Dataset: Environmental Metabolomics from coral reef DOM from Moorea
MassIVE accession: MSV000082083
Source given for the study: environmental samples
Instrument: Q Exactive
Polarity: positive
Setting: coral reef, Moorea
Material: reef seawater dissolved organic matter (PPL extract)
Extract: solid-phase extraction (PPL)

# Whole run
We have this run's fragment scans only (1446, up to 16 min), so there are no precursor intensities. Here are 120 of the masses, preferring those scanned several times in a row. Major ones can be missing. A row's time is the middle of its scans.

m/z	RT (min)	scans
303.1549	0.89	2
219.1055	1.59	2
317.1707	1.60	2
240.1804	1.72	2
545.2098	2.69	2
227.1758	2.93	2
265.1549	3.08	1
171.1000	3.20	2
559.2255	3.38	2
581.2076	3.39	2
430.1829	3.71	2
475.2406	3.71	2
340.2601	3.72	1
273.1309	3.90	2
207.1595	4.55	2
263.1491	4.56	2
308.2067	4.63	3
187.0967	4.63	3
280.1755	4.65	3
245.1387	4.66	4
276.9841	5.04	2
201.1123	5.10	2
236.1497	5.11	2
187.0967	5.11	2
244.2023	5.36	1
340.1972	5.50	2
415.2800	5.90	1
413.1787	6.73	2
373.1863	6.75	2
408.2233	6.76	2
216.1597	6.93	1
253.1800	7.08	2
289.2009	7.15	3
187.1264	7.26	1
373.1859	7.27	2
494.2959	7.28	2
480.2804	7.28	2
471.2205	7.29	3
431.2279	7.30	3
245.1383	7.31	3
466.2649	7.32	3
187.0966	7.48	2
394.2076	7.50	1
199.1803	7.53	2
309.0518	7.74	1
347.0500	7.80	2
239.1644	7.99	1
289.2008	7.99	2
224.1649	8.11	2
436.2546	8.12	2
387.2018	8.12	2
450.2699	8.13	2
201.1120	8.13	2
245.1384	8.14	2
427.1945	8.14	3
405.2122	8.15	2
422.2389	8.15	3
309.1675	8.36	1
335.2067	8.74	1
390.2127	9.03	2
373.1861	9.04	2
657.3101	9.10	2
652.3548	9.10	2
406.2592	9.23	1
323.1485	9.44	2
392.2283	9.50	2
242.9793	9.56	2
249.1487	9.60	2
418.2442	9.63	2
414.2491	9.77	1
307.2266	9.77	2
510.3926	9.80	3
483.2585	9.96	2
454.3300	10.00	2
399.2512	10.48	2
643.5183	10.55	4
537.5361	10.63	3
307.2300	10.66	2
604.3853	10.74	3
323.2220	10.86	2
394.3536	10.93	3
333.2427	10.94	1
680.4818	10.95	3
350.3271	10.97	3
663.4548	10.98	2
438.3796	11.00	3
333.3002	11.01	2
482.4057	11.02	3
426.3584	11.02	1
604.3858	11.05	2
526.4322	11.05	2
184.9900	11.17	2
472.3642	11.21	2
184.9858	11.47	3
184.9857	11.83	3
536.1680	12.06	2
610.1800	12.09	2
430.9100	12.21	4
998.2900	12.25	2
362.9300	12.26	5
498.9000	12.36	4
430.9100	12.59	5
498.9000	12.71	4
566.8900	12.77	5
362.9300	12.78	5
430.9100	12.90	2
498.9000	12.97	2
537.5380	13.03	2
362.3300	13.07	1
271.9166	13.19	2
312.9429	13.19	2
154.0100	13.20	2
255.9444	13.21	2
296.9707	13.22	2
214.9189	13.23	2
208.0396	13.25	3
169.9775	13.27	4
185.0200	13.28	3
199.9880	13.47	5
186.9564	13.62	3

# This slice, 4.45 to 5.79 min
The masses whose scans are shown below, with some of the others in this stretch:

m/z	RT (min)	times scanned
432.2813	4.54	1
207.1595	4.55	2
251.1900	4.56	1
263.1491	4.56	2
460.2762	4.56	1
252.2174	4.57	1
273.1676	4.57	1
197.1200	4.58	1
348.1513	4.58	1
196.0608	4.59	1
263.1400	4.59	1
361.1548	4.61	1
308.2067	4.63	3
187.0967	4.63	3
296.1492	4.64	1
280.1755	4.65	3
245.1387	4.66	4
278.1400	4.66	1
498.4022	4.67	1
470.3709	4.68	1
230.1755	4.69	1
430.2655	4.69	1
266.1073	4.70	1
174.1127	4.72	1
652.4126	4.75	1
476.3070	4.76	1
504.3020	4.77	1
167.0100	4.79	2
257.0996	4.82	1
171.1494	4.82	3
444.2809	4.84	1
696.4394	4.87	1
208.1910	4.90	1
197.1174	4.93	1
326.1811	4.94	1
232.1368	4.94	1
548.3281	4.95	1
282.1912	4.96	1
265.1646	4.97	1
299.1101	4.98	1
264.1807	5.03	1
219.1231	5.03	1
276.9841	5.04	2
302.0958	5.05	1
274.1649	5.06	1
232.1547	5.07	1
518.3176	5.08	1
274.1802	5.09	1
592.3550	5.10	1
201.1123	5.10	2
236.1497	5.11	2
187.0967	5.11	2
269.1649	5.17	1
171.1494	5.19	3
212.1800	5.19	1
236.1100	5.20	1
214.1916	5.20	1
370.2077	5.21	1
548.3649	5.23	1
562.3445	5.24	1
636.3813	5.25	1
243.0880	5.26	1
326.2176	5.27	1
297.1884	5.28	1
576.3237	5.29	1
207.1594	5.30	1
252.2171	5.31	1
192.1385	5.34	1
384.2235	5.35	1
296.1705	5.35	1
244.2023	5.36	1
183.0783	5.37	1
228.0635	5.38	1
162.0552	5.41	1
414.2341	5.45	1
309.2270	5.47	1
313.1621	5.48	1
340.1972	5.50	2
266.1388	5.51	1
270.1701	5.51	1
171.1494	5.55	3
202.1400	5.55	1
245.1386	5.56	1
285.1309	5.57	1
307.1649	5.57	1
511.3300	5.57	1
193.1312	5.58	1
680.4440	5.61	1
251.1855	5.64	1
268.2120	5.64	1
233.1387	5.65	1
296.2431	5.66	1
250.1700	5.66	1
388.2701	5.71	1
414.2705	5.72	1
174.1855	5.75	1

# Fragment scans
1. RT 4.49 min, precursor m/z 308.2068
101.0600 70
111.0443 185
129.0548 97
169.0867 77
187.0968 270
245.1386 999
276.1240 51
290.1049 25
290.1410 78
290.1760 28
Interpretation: Ion formula probably C14H30NO6+. Another ion of the same compound would help confirm this. (p = 0.63).
Peaks: m/z 245.1386 C12H21O5+ | m/z 169.0867 C9H13O3+ | m/z 129.0548 C6H9O3+ | m/z 111.0443 C6H7O2+ | m/z 101.0600 C5H9O2+

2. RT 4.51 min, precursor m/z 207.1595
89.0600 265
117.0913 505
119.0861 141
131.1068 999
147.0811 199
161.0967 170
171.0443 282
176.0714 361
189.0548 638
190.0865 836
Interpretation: Ion C10H23O4+, likely [M+H]+ of C10H22O4; structure open.

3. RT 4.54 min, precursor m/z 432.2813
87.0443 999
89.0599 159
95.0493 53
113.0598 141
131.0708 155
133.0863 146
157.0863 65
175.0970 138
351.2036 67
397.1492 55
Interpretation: Likely Nonaethylene glycol, OCCOCCOCCOCCOCCOCCOCCOCCOCCO (C18H38O10, [M+NH4]+). (p = 0.77).
Peaks: m/z 175.0970 C8H15O4+ | m/z 157.0863 C8H13O3+ | m/z 133.0863 C6H13O3+ (piece *CCOCCOCCO) | m/z 131.0708 C6H11O3+ | m/z 113.0598 C6H9O2+ | m/z 95.0493 C6H7O+ | m/z 89.0599 C4H9O2+ (piece *CCOCCO) | m/z 87.0443 C4H7O2+
Possible structures for C18H38O10 [M+NH4]+ (probability): 77% Nonaethylene glycol, OCCOCCOCCOCCOCCOCCOCCOCCOCCO | 23% other

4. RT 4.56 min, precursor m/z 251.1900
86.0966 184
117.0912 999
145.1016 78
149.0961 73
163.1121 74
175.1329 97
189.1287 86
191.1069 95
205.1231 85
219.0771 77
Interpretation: Fragments with one fitting formula: 86.0966 C5H12N+. Commonly read as 86.0966 (leucine or isoleucine immonium), though other structures fit. Formula: undetermined. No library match.

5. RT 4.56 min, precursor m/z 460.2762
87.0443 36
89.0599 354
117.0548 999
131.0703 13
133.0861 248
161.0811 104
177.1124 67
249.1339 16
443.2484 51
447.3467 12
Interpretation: Likely COC(=O)COCCOCCOCCOCCOCCOCCOCCOCCO (C19H38O11, [M+NH4]+). (p = 0.74).
Peaks: m/z 443.2484 C19H39O11+ | m/z 177.1124 C8H17O4+ (piece *CCOCCOCCOCCO) | m/z 161.0811 C7H13O4+ | m/z 133.0861 C6H13O3+ (piece *CCOCCOCCO) | m/z 117.0548 C5H9O3+ | m/z 89.0599 C4H9O2+ (piece *CCOCCO)
Possible structures for C19H38O11 [M+NH4]+ (probability): 74% COC(=O)COCCOCCOCCOCCOCCOCCOCCOCCO | 5% O=C(O)CCOCCOCCOCCOCCOCCOCCOCCOCCO | 21% other

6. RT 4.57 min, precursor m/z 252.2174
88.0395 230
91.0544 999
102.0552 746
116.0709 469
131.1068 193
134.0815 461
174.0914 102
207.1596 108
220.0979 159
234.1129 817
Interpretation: Ion formula probably C12H30NO4+. A better scan would help confirm this. (p = 0.90).
Peaks: m/z 207.1596 C10H23O4+ | m/z 131.1068 C7H15O2+ | m/z 91.0544 C7H7+

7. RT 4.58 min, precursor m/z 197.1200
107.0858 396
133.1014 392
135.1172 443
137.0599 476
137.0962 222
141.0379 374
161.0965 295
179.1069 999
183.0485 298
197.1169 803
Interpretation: Ion C11H17O3+, likely [M+H]+ of C11H16O3; structure open. (p = 0.83).
Peaks: m/z 197.1169 C11H17O3+ (precursor) | m/z 179.1069 C11H15O2+ | m/z 161.0965 C11H13O+ | m/z 137.0962 C9H13O+ | m/z 137.0599 C8H9O2+ | m/z 135.1172 C10H15+ | m/z 133.1014 C10H13+ | m/z 107.0858 C8H11+
Possible structures for C11H16O3 [M+H]+ (probability): 28% Loliolide, CC1(C)CC(O)CC2(C)OC(=O)C=C12 | 72% other

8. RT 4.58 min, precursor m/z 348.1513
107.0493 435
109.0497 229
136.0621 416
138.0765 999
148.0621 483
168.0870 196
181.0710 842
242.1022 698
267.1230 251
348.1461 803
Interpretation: Mass differences fit C6H12O6 to 168.0870. Fragments with one fitting formula: 148.0621 C6H6N5+, 136.0621 C5H6N5+, 109.0497 C3H9O4+, 107.0493 C7H7O+. Commonly read as 136.0621 (protonated adenine), though other structures fit. Formula: undetermined. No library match.

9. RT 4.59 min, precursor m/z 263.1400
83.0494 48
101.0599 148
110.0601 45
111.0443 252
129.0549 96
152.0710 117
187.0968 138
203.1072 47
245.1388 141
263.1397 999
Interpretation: Ion formula probably C14H19N2O3+. Another ion of the same compound would help confirm this. (p = 0.64).
Peaks: m/z 263.1397 C14H19N2O3+ (precursor) | m/z 203.1072 C13H15O2+ | m/z 152.0710 C8H10NO2+ | m/z 129.0549 C6H9O3+ | m/z 111.0443 C6H7O2+ | m/z 110.0601 C6H8NO+ | m/z 101.0599 C5H9O2+ | m/z 83.0494 C5H7O+

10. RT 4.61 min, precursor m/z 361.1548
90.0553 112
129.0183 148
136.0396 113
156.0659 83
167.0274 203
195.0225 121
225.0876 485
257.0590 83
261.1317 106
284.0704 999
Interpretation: Fragments with one fitting formula: 156.0659 C7H10NO3+, 129.0183 C5H5O4+, 90.0553 C3H8NO2+. Candidate ion formulas, none certain: C14H25N4O5S+, score 0.23. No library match.

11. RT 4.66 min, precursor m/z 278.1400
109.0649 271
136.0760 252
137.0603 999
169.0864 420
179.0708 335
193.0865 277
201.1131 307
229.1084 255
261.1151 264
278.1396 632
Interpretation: Ion formula probably C15H20NO4+. (p = 0.73).
Peaks: m/z 278.1396 C15H20NO4+ (precursor) | m/z 201.1131 C10H17O4+ | m/z 193.0865 C11H13O3+ | m/z 179.0708 C10H11O3+ | m/z 169.0864 C9H13O3+ | m/z 137.0603 C8H9O2+ | m/z 136.0760 C8H10NO+ | m/z 109.0649 C7H9O+

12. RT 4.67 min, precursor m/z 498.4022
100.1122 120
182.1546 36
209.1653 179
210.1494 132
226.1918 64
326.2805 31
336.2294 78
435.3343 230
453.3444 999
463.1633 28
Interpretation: Ion formula probably C25H56NO8+. This spectrum alone may not be enough to confirm it. (p = 0.54).
Peaks: m/z 453.3444 C23H49O8+ | m/z 210.1494 C12H20NO2+
Possible structures for C25H52O8 [M+NH4]+ (probability): 29% CCCCCCCCCCCOCCOCCOCCOCCOCCOCCOCCO | 71% other

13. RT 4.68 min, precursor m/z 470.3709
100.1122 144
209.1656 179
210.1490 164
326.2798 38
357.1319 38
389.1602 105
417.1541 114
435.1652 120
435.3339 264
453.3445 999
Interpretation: [M+NH4]+ of C24H44N4O4; best candidate, uncertain: O=C1CCCCC(=O)NCCCCCCNC(=O)CCCCC(=O)NCCCCCCN1. (p = 0.63).
Peaks: m/z 453.3445 C24H45N4O4+ | m/z 435.3339 C24H43N4O3+ | m/z 210.1490 C12H20NO2+ | m/z 209.1656 C12H21N2O+ | m/z 100.1122 C6H14N+
Possible structures for C24H44N4O4 [M+NH4]+ (probability): 63% O=C1CCCCC(=O)NCCCCCCNC(=O)CCCCC(=O)NCCCCCCN1 | 37% other

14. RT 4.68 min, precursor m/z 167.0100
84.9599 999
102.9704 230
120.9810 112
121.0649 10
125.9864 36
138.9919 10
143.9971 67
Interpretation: Probably not a sample metabolite as such: calcium adduct ion, CaC3H8N2O2Na+. (p = 0.86)

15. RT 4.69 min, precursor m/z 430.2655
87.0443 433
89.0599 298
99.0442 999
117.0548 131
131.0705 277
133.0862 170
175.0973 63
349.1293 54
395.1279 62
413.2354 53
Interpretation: Tentatively COC(=O)CCOCCOCCOCCOCCOCCOCCOCCO or a related isomer (C18H36O10, [M+NH4]+). (p = 0.51).
Peaks: m/z 175.0973 C8H15O4+ | m/z 133.0862 C6H13O3+ | m/z 131.0705 C6H11O3+ | m/z 117.0548 C5H9O3+ | m/z 99.0442 C5H7O2+ | m/z 89.0599 C4H9O2+ | m/z 87.0443 C4H7O2+
Possible structures for C18H36O10 [M+NH4]+ (probability): 27% COC(=O)CCOCCOCCOCCOCCOCCOCCOCCO | 73% other

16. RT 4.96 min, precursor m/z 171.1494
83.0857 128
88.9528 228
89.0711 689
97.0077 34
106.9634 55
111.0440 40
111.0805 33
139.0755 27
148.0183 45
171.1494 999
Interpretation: Ion C9H19N2O+, likely [M+H]+ of C9H18N2O; structure open. (p = 0.95).
Peaks: m/z 171.1494 C9H19N2O+ (precursor) | m/z 111.0805 C7H11O+ | m/z 89.0711 C3H9N2O+ | m/z 83.0857 C6H11+

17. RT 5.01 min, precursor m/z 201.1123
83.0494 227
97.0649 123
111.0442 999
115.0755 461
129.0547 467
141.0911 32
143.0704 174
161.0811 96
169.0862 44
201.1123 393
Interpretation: The ion is C10H17O4+. May be an in-source fragment. (p = 1.00).
Peaks: m/z 201.1123 C10H17O4+ (precursor) | m/z 169.0862 C9H13O3+ | m/z 161.0811 C7H13O4+ | m/z 143.0704 C7H11O3+ | m/z 129.0547 C6H9O3+ | m/z 115.0755 C6H11O2+ | m/z 111.0442 C6H7O2+ | m/z 97.0649 C6H9O+ | m/z 83.0494 C5H7O+

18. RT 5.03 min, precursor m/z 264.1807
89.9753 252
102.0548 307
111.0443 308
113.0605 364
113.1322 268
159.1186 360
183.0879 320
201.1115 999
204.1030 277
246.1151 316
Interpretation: The ion is C12H26NO5+. Another ion of the same compound would help confirm this. (p = 0.94).
Peaks: m/z 201.1115 C10H17O4+ | m/z 113.1322 C8H17+ | m/z 113.0605 C6H9O2+ | m/z 111.0443 C6H7O2+ | m/z 102.0548 C4H8NO2+

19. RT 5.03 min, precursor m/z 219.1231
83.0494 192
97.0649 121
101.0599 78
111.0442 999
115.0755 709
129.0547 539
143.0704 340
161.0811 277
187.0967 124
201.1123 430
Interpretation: Ion C10H19O5+, likely [M+H]+ of C10H18O5; structure open. (p = 0.99).
Peaks: m/z 201.1123 C10H17O4+ | m/z 187.0967 C9H15O4+ | m/z 161.0811 C7H13O4+ | m/z 143.0704 C7H11O3+ | m/z 129.0547 C6H9O3+ | m/z 115.0755 C6H11O2+ | m/z 111.0442 C6H7O2+ | m/z 101.0599 C5H9O2+ | m/z 97.0649 C6H9O+ | m/z 83.0494 C5H7O+
Possible structures for C10H18O5 [M+H]+ (probability): 13% 6-O-(3-hydroxypropyl) 1-O-methyl hexanedioate, COC(=O)CCCCC(=O)OCCCO | 10% 7-(3-hydroxypropoxy)-7-oxoheptanoic acid, O=C(O)CCCCCC(=O)OCCCO (in silico) | 4% 7-(2-methoxyethoxy)-7-oxoheptanoic acid, COCCOC(=O)CCCCCC(=O)O | 73% other

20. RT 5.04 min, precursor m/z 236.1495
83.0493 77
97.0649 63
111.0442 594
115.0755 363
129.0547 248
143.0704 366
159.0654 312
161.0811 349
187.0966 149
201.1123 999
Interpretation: Appears at about the same time as scan 19, and together they fit one molecule, C10H18O5, as [M+H]+ there and [M+NH4]+ here. The ion is then C10H22NO5+.
Peaks: m/z 201.1123 C10H17O4+ | m/z 187.0966 C9H15O4+ | m/z 161.0811 C7H13O4+ | m/z 159.0654 C7H11O4+ | m/z 143.0704 C7H11O3+ | m/z 129.0547 C6H9O3+ | m/z 115.0755 C6H11O2+ | m/z 111.0442 C6H7O2+ | m/z 97.0649 C6H9O+ | m/z 83.0493 C5H7O+

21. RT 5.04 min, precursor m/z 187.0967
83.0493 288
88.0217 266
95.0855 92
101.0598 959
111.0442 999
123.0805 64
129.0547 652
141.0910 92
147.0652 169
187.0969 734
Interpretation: The ion is C9H15O4+. May be an in-source fragment. (p = 0.99).
Peaks: m/z 187.0969 C9H15O4+ (precursor) | m/z 147.0652 C6H11O4+ | m/z 141.0910 C8H13O2+ | m/z 129.0547 C6H9O3+ | m/z 123.0805 C8H11O+ | m/z 111.0442 C6H7O2+ | m/z 101.0598 C5H9O2+ | m/z 95.0855 C7H11+ | m/z 83.0493 C5H7O+

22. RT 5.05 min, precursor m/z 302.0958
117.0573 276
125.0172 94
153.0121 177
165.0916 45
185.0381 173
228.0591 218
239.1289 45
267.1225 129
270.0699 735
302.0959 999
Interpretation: Ion C15H16N3O2S+, likely [M+H]+ of C15H15N3O2S; structure open. (p = 0.94).
Peaks: m/z 302.0959 C15H16N3O2S+ (precursor) | m/z 270.0699 C14H12N3OS+ | m/z 228.0591 C12H10N3S+ | m/z 185.0381 C7H9N2O2S+ | m/z 165.0916 C10H13O2+ | m/z 153.0121 C6H5N2OS+ | m/z 125.0172 C5H5N2S+ | m/z 117.0573 C8H7N+•

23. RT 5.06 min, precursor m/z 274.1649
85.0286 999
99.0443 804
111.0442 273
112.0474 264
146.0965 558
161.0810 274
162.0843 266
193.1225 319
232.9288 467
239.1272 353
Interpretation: [M+H]+ of CAR 6:1;O, C13H23NO5 (rule-based lipid annotation). Only the carbons, unsaturation and extra oxygens of the chain are known.
Peaks: m/z 239.1272 C13H19O4+ | m/z 193.1225 C12H17O2+ | m/z 161.0810 C7H13O4+ | m/z 146.0965 C10H12N+ | m/z 111.0442 C6H7O2+ | m/z 99.0443 C5H7O2+ | m/z 85.0286 C4H5O2+

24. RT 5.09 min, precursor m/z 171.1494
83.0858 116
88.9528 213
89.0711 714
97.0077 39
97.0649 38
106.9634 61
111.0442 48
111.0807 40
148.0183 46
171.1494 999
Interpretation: Ion C9H19N2O+, likely [M+H]+ of C9H18N2O; structure open. (p = 0.95).
Peaks: m/z 171.1494 C9H19N2O+ (precursor) | m/z 111.0807 C7H11O+ | m/z 97.0649 C6H9O+ | m/z 89.0711 C3H9N2O+ | m/z 83.0858 C6H11+

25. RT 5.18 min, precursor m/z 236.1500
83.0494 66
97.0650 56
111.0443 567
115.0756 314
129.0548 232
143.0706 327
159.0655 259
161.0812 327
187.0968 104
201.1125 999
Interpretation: Comes out with scan 19, and together they fit one molecule, C10H18O5, as [M+H]+ there and [M+NH4]+ here. The ion is then C10H22NO5+.
Peaks: m/z 201.1125 C10H17O4+ | m/z 187.0968 C9H15O4+ | m/z 161.0812 C7H13O4+ | m/z 159.0655 C7H11O4+ | m/z 143.0706 C7H11O3+ | m/z 129.0548 C6H9O3+ | m/z 115.0756 C6H11O2+ | m/z 111.0443 C6H7O2+ | m/z 97.0650 C6H9O+ | m/z 83.0494 C5H7O+
Possible structures for C10H18O5 [M+NH4]+ (probability): 8% 6-O-(3-hydroxypropyl) 1-O-methyl hexanedioate, COC(=O)CCCCC(=O)OCCCO | 5% 7-(3-hydroxypropoxy)-7-oxoheptanoic acid, O=C(O)CCCCCC(=O)OCCCO (in silico) | 87% other

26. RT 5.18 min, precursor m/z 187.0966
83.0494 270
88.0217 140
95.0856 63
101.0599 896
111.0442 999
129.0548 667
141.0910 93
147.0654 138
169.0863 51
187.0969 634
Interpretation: The ion is C9H15O4+. May be an in-source fragment. (p = 0.99).
Peaks: m/z 187.0969 C9H15O4+ (precursor) | m/z 169.0863 C9H13O3+ | m/z 147.0654 C6H11O4+ | m/z 141.0910 C8H13O2+ | m/z 129.0548 C6H9O3+ | m/z 111.0442 C6H7O2+ | m/z 101.0599 C5H9O2+ | m/z 95.0856 C7H11+ | m/z 83.0494 C5H7O+

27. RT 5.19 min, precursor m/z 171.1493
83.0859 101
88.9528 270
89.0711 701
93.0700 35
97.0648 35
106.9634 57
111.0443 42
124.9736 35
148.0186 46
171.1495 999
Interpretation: Ion C9H19N2O+, likely [M+H]+ of C9H18N2O; structure open. (p = 0.96).
Peaks: m/z 171.1495 C9H19N2O+ (precursor) | m/z 97.0648 C6H9O+ | m/z 93.0700 C7H9+ | m/z 89.0711 C3H9N2O+ | m/z 83.0859 C6H11+

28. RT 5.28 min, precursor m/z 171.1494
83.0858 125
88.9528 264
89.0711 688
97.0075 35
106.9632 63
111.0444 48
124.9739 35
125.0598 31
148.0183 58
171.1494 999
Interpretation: Ion C9H19N2O+, likely [M+H]+ of C9H18N2O; structure open. (p = 0.96).
Peaks: m/z 171.1494 C9H19N2O+ (precursor) | m/z 89.0711 C3H9N2O+ | m/z 83.0858 C6H11+

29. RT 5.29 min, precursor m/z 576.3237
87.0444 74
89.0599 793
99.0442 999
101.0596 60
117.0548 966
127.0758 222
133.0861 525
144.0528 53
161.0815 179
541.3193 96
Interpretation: Ion C24H50NO14+, likely [M+NH4]+ of C24H46O14; structure open. (p = 0.77).
Peaks: m/z 161.0815 C7H13O4+ | m/z 133.0861 C6H13O3+ | m/z 127.0758 C7H11O2+ | m/z 117.0548 C5H9O3+ | m/z 101.0596 C5H9O2+ | m/z 99.0442 C5H7O2+ | m/z 89.0599 C4H9O2+ | m/z 87.0444 C4H7O2+
Possible structures for C24H46O14 [M+NH4]+ (probability): 37% O=C(O)CCOCCOCCOCCOCCOCCOCCOCCOCCOCCOCCC(=O)O | 63% other

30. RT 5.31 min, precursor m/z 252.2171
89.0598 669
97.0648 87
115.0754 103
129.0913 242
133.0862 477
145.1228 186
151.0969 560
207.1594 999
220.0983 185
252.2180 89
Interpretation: Ion C12H30NO4+, likely [M+NH4]+ of C12H26O4; structure open. (p = 0.93).
Peaks: m/z 252.2180 C12H30NO4+ (precursor) | m/z 207.1594 C10H23O4+ | m/z 151.0969 C6H15O4+ | m/z 133.0862 C6H13O3+ | m/z 129.0913 C7H13O2+ | m/z 115.0754 C6H11O2+ | m/z 97.0648 C6H9O+ | m/z 89.0598 C4H9O2+

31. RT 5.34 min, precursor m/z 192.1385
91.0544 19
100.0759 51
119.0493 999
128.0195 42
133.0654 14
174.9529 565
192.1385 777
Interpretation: The ion is C12H18NO+. (p = 1.00).
Peaks: m/z 192.1385 C12H18NO+ (precursor) | m/z 119.0493 C8H7O+ | m/z 100.0759 C5H10NO+

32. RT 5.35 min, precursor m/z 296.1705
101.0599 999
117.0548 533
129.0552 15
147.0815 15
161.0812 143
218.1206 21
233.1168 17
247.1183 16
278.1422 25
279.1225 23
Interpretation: Ion C12H26NO7+, likely [M+NH4]+ of C12H22O7; structure open. (p = 0.93).
Peaks: m/z 161.0812 C7H13O4+ | m/z 117.0548 C5H9O3+ | m/z 101.0599 C5H9O2+

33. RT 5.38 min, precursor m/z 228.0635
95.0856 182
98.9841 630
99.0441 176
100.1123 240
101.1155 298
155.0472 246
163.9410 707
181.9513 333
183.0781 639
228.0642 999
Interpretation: The ion is C11H11NNaO3+. Another ion of the same compound would help confirm this.

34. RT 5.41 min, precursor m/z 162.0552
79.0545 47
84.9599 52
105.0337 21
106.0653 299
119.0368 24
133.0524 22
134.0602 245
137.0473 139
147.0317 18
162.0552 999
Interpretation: The ion is C9H8NO2+. (p = 1.00).
Peaks: m/z 162.0552 C9H8NO2+ (precursor) | m/z 137.0473 C7H7NO2+• | m/z 134.0602 C8H8NO+ | m/z 106.0653 C7H8N+ | m/z 105.0337 C7H5O+ | m/z 79.0545 C6H7+
Possible structures for C9H7NO2 [M+H]+ (probability): 41% 1-Methylisatin, CN1C(=O)C(=O)c2ccccc21 | 3% Cn1c2occc2c2ccoc21 | 56% other

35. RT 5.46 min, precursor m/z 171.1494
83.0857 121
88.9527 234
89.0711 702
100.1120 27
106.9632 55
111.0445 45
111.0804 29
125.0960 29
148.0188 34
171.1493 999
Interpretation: Ion C9H19N2O+, likely [M+H]+ of C9H18N2O; structure open. (p = 0.96).
Peaks: m/z 171.1493 C9H19N2O+ (precursor) | m/z 125.0960 C8H13O+ | m/z 111.0804 C7H11O+ | m/z 89.0711 C3H9N2O+ | m/z 83.0857 C6H11+

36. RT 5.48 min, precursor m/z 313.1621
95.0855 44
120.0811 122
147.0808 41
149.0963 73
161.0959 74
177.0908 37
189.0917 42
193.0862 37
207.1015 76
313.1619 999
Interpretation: Fragments with one fitting formula: 149.0963 C10H13O+, 120.0811 C8H10N+, 95.0855 C7H11+. Commonly read as 120.0811 (phenylalanine immonium), though other structures fit. Formula: undetermined. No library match.

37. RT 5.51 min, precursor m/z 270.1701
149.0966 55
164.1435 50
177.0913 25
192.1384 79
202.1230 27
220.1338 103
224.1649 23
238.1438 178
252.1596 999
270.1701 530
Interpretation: Ion C14H24NO4+, likely [M+H]+ of C14H23NO4; structure open. (p = 0.74).
Peaks: m/z 270.1701 C14H24NO4+ (precursor) | m/z 252.1596 C14H22NO3+ | m/z 238.1438 C13H20NO3+ | m/z 220.1338 C13H18NO2+ | m/z 192.1384 C12H18NO+ | m/z 164.1435 C11H18N+ | m/z 149.0966 C10H13O+

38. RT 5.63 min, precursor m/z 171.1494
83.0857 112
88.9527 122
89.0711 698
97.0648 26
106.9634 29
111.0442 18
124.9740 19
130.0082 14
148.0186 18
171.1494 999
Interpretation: Ion C9H19N2O+, likely [M+H]+ of C9H18N2O; structure open. (p = 0.92).
Peaks: m/z 171.1494 C9H19N2O+ (precursor) | m/z 89.0711 C3H9N2O+ | m/z 83.0857 C6H11+
Possible structures for C9H18N2O [M+H]+ (probability): 8% 2-amino-N-cyclohexylpropanamide, CC(N)C(=O)NC1CCCCC1 | 4% 2-(methylamino)-N-(1-methylcyclopentyl)acetamide, CNCC(=O)NC1(C)CCCC1 | 4% 1-Cyclohexyl-3-ethylurea, CCNC(=O)NC1CCCCC1 | 84% other

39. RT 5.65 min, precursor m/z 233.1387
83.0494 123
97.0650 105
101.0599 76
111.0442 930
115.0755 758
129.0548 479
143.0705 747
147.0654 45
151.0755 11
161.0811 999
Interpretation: Ion C11H21O5+, likely [M+H]+ of C11H20O5; structure open. (p = 1.00).
Peaks: m/z 161.0811 C7H13O4+ | m/z 147.0654 C6H11O4+ | m/z 143.0705 C7H11O3+ | m/z 129.0548 C6H9O3+ | m/z 115.0755 C6H11O2+ | m/z 111.0442 C6H7O2+ | m/z 101.0599 C5H9O2+ | m/z 97.0650 C6H9O+ | m/z 83.0494 C5H7O+
Possible structures for C11H20O5 [M+H]+ (probability): 24% 6-O-(4-hydroxybutyl) 1-O-methyl hexanedioate, COC(=O)CCCCC(=O)OCCCCO | 16% 7-(4-hydroxybutoxy)-7-oxoheptanoic acid, O=C(O)CCCCCC(=O)OCCCCO | 3% neopentyl glycol adipate, CC(C)(CO)COC(=O)CCCCC(=O)O | 57% other

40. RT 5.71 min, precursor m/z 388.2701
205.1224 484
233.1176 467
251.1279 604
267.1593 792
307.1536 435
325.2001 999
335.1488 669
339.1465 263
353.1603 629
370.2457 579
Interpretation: Ion formula probably C20H38NO6+. Much of the strong signal is not assigned to this ion.

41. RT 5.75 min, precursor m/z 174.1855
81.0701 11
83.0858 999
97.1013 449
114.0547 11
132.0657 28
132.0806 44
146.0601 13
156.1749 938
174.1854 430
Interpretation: Ion C10H24NO+, likely [M+H]+ of C10H23NO; structure open. (p = 0.86).
Peaks: m/z 174.1854 C10H24NO+ (precursor) | m/z 156.1749 C10H22N+ | m/z 97.1013 C7H13+ | m/z 83.0858 C6H11+

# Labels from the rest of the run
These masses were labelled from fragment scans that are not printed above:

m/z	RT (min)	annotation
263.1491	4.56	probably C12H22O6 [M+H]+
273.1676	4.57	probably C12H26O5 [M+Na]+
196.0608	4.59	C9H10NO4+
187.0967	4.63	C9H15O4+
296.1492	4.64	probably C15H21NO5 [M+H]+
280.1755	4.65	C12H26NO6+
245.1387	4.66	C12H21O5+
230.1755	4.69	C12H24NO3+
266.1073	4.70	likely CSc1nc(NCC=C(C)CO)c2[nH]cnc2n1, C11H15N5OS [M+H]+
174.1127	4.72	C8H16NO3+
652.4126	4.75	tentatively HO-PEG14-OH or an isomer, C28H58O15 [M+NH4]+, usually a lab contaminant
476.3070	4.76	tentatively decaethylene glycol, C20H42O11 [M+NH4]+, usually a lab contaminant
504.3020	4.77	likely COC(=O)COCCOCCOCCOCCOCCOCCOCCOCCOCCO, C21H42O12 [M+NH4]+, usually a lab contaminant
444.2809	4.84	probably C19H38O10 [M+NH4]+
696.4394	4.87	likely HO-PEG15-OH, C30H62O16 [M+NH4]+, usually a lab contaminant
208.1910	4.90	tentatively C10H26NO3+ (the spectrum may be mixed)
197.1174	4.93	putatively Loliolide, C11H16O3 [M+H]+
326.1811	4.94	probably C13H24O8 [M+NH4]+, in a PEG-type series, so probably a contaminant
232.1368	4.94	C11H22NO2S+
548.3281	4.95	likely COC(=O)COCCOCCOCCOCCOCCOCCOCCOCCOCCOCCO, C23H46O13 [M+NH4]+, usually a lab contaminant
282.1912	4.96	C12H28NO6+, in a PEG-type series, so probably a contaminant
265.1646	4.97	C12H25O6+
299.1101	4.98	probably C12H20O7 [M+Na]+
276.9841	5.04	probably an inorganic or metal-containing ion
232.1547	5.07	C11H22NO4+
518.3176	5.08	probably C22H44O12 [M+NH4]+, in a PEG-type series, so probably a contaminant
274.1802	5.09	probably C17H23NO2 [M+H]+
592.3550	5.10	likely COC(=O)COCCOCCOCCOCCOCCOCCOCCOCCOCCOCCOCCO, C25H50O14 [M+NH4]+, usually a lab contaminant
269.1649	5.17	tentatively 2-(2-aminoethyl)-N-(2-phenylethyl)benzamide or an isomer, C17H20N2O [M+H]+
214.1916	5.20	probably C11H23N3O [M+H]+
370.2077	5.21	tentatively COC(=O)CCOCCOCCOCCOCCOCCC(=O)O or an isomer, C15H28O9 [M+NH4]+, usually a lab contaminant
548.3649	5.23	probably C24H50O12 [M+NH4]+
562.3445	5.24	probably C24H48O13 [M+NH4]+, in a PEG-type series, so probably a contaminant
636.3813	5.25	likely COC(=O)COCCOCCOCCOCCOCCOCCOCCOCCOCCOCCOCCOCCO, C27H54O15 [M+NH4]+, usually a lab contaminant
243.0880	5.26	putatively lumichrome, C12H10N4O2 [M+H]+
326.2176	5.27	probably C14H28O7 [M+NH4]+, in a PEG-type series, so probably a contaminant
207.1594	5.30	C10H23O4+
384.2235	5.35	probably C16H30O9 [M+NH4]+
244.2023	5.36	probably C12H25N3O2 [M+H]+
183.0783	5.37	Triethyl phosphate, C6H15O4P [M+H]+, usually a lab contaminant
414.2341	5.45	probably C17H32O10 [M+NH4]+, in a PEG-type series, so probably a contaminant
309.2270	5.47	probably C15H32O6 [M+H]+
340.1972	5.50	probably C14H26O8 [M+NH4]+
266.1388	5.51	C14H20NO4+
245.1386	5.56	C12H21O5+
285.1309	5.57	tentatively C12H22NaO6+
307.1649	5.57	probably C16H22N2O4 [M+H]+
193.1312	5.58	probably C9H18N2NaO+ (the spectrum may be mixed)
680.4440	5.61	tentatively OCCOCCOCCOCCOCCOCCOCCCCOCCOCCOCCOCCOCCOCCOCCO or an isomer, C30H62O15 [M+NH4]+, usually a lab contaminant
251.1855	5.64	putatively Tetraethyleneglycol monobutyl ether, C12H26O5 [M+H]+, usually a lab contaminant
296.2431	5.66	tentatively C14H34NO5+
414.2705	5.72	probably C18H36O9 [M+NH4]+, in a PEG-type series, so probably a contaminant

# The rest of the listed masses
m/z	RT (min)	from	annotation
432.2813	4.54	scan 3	likely Nonaethylene glycol, C18H38O10 [M+NH4]+, usually a lab contaminant
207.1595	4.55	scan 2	probably C10H22O4 [M+H]+
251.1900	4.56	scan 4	unknown
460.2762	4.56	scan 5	likely COC(=O)COCCOCCOCCOCCOCCOCCOCCOCCO, C19H38O11 [M+NH4]+, usually a lab contaminant
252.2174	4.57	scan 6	tentatively C12H30NO4+
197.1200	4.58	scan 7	probably C11H16O3 [M+H]+
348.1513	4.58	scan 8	unknown
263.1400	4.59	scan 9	tentatively C14H19N2O3+
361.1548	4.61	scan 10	unknown
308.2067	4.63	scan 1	tentatively C14H30NO6+
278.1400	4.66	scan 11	tentatively C15H20NO4+
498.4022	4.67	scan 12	tentatively C25H56NO8+
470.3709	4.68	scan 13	tentatively O=C1CCCCC(=O)NCCCCCCNC(=O)CCCCC(=O)NCCCCCCN1, C24H44N4O4 [M+NH4]+, usually a lab contaminant
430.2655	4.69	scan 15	tentatively COC(=O)CCOCCOCCOCCOCCOCCOCCOCCO or an isomer, C18H36O10 [M+NH4]+, usually a lab contaminant
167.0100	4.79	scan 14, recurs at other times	probably a calcium adduct ion (perhaps background, or a peak's tail)
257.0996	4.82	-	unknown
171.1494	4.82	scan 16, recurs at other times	probably C9H18N2O [M+H]+ (perhaps background, or a peak's tail)
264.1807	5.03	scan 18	probably C12H26NO5+
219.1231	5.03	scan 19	probably C10H18O5 [M+H]+
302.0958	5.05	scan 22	probably C15H15N3O2S [M+H]+
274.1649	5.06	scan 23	CAR 6:1;O, C13H23NO5 [M+H]+
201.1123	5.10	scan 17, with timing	probably [M+H-H2O]+ of the molecule that gives 219.1231 (C10H18O5)
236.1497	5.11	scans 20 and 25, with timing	probably [M+NH4]+ of the molecule that gives 219.1231 (C10H18O5)
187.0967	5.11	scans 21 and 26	C9H15O4+
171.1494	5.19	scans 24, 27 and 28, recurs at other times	probably C9H18N2O [M+H]+ (perhaps background, or a peak's tail)
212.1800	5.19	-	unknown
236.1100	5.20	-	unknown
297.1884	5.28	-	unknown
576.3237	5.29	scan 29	probably C24H46O14 [M+NH4]+
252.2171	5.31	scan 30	probably C12H26O4 [M+NH4]+
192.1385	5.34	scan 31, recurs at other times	C12H18NO+ (perhaps background, or a peak's tail)
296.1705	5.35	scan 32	probably C12H22O7 [M+NH4]+
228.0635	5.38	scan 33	probably C11H11NNaO3+
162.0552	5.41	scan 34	C9H8NO2+
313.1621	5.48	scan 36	unknown
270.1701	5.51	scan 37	probably C14H23NO4 [M+H]+
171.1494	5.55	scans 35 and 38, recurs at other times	probably C9H18N2O [M+H]+ (perhaps background, or a peak's tail)
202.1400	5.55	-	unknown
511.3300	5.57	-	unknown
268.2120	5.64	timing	probably [M+NH4]+ of the molecule that gives 251.1855 (putatively Tetraethyleneglycol monobutyl ether), usually a lab contaminant
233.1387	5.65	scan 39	probably C11H20O5 [M+H]+
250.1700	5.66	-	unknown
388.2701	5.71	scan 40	tentatively C20H38NO6+ (the spectrum may be mixed)
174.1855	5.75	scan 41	probably C10H23NO [M+H]+

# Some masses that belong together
- At 5.03 min, 3 masses probably come from one molecule, C10H18O5: 219.1231 [M+H]+, 236.1497 [M+NH4]+ and 201.1123 [M+H-H2O]+.
- At 5.64 min, 2 masses probably come from one molecule, putatively Tetraethyleneglycol monobutyl ether (C12H26O5), usually a lab contaminant: 251.1855 [M+H]+ and 268.2120 [M+NH4]+.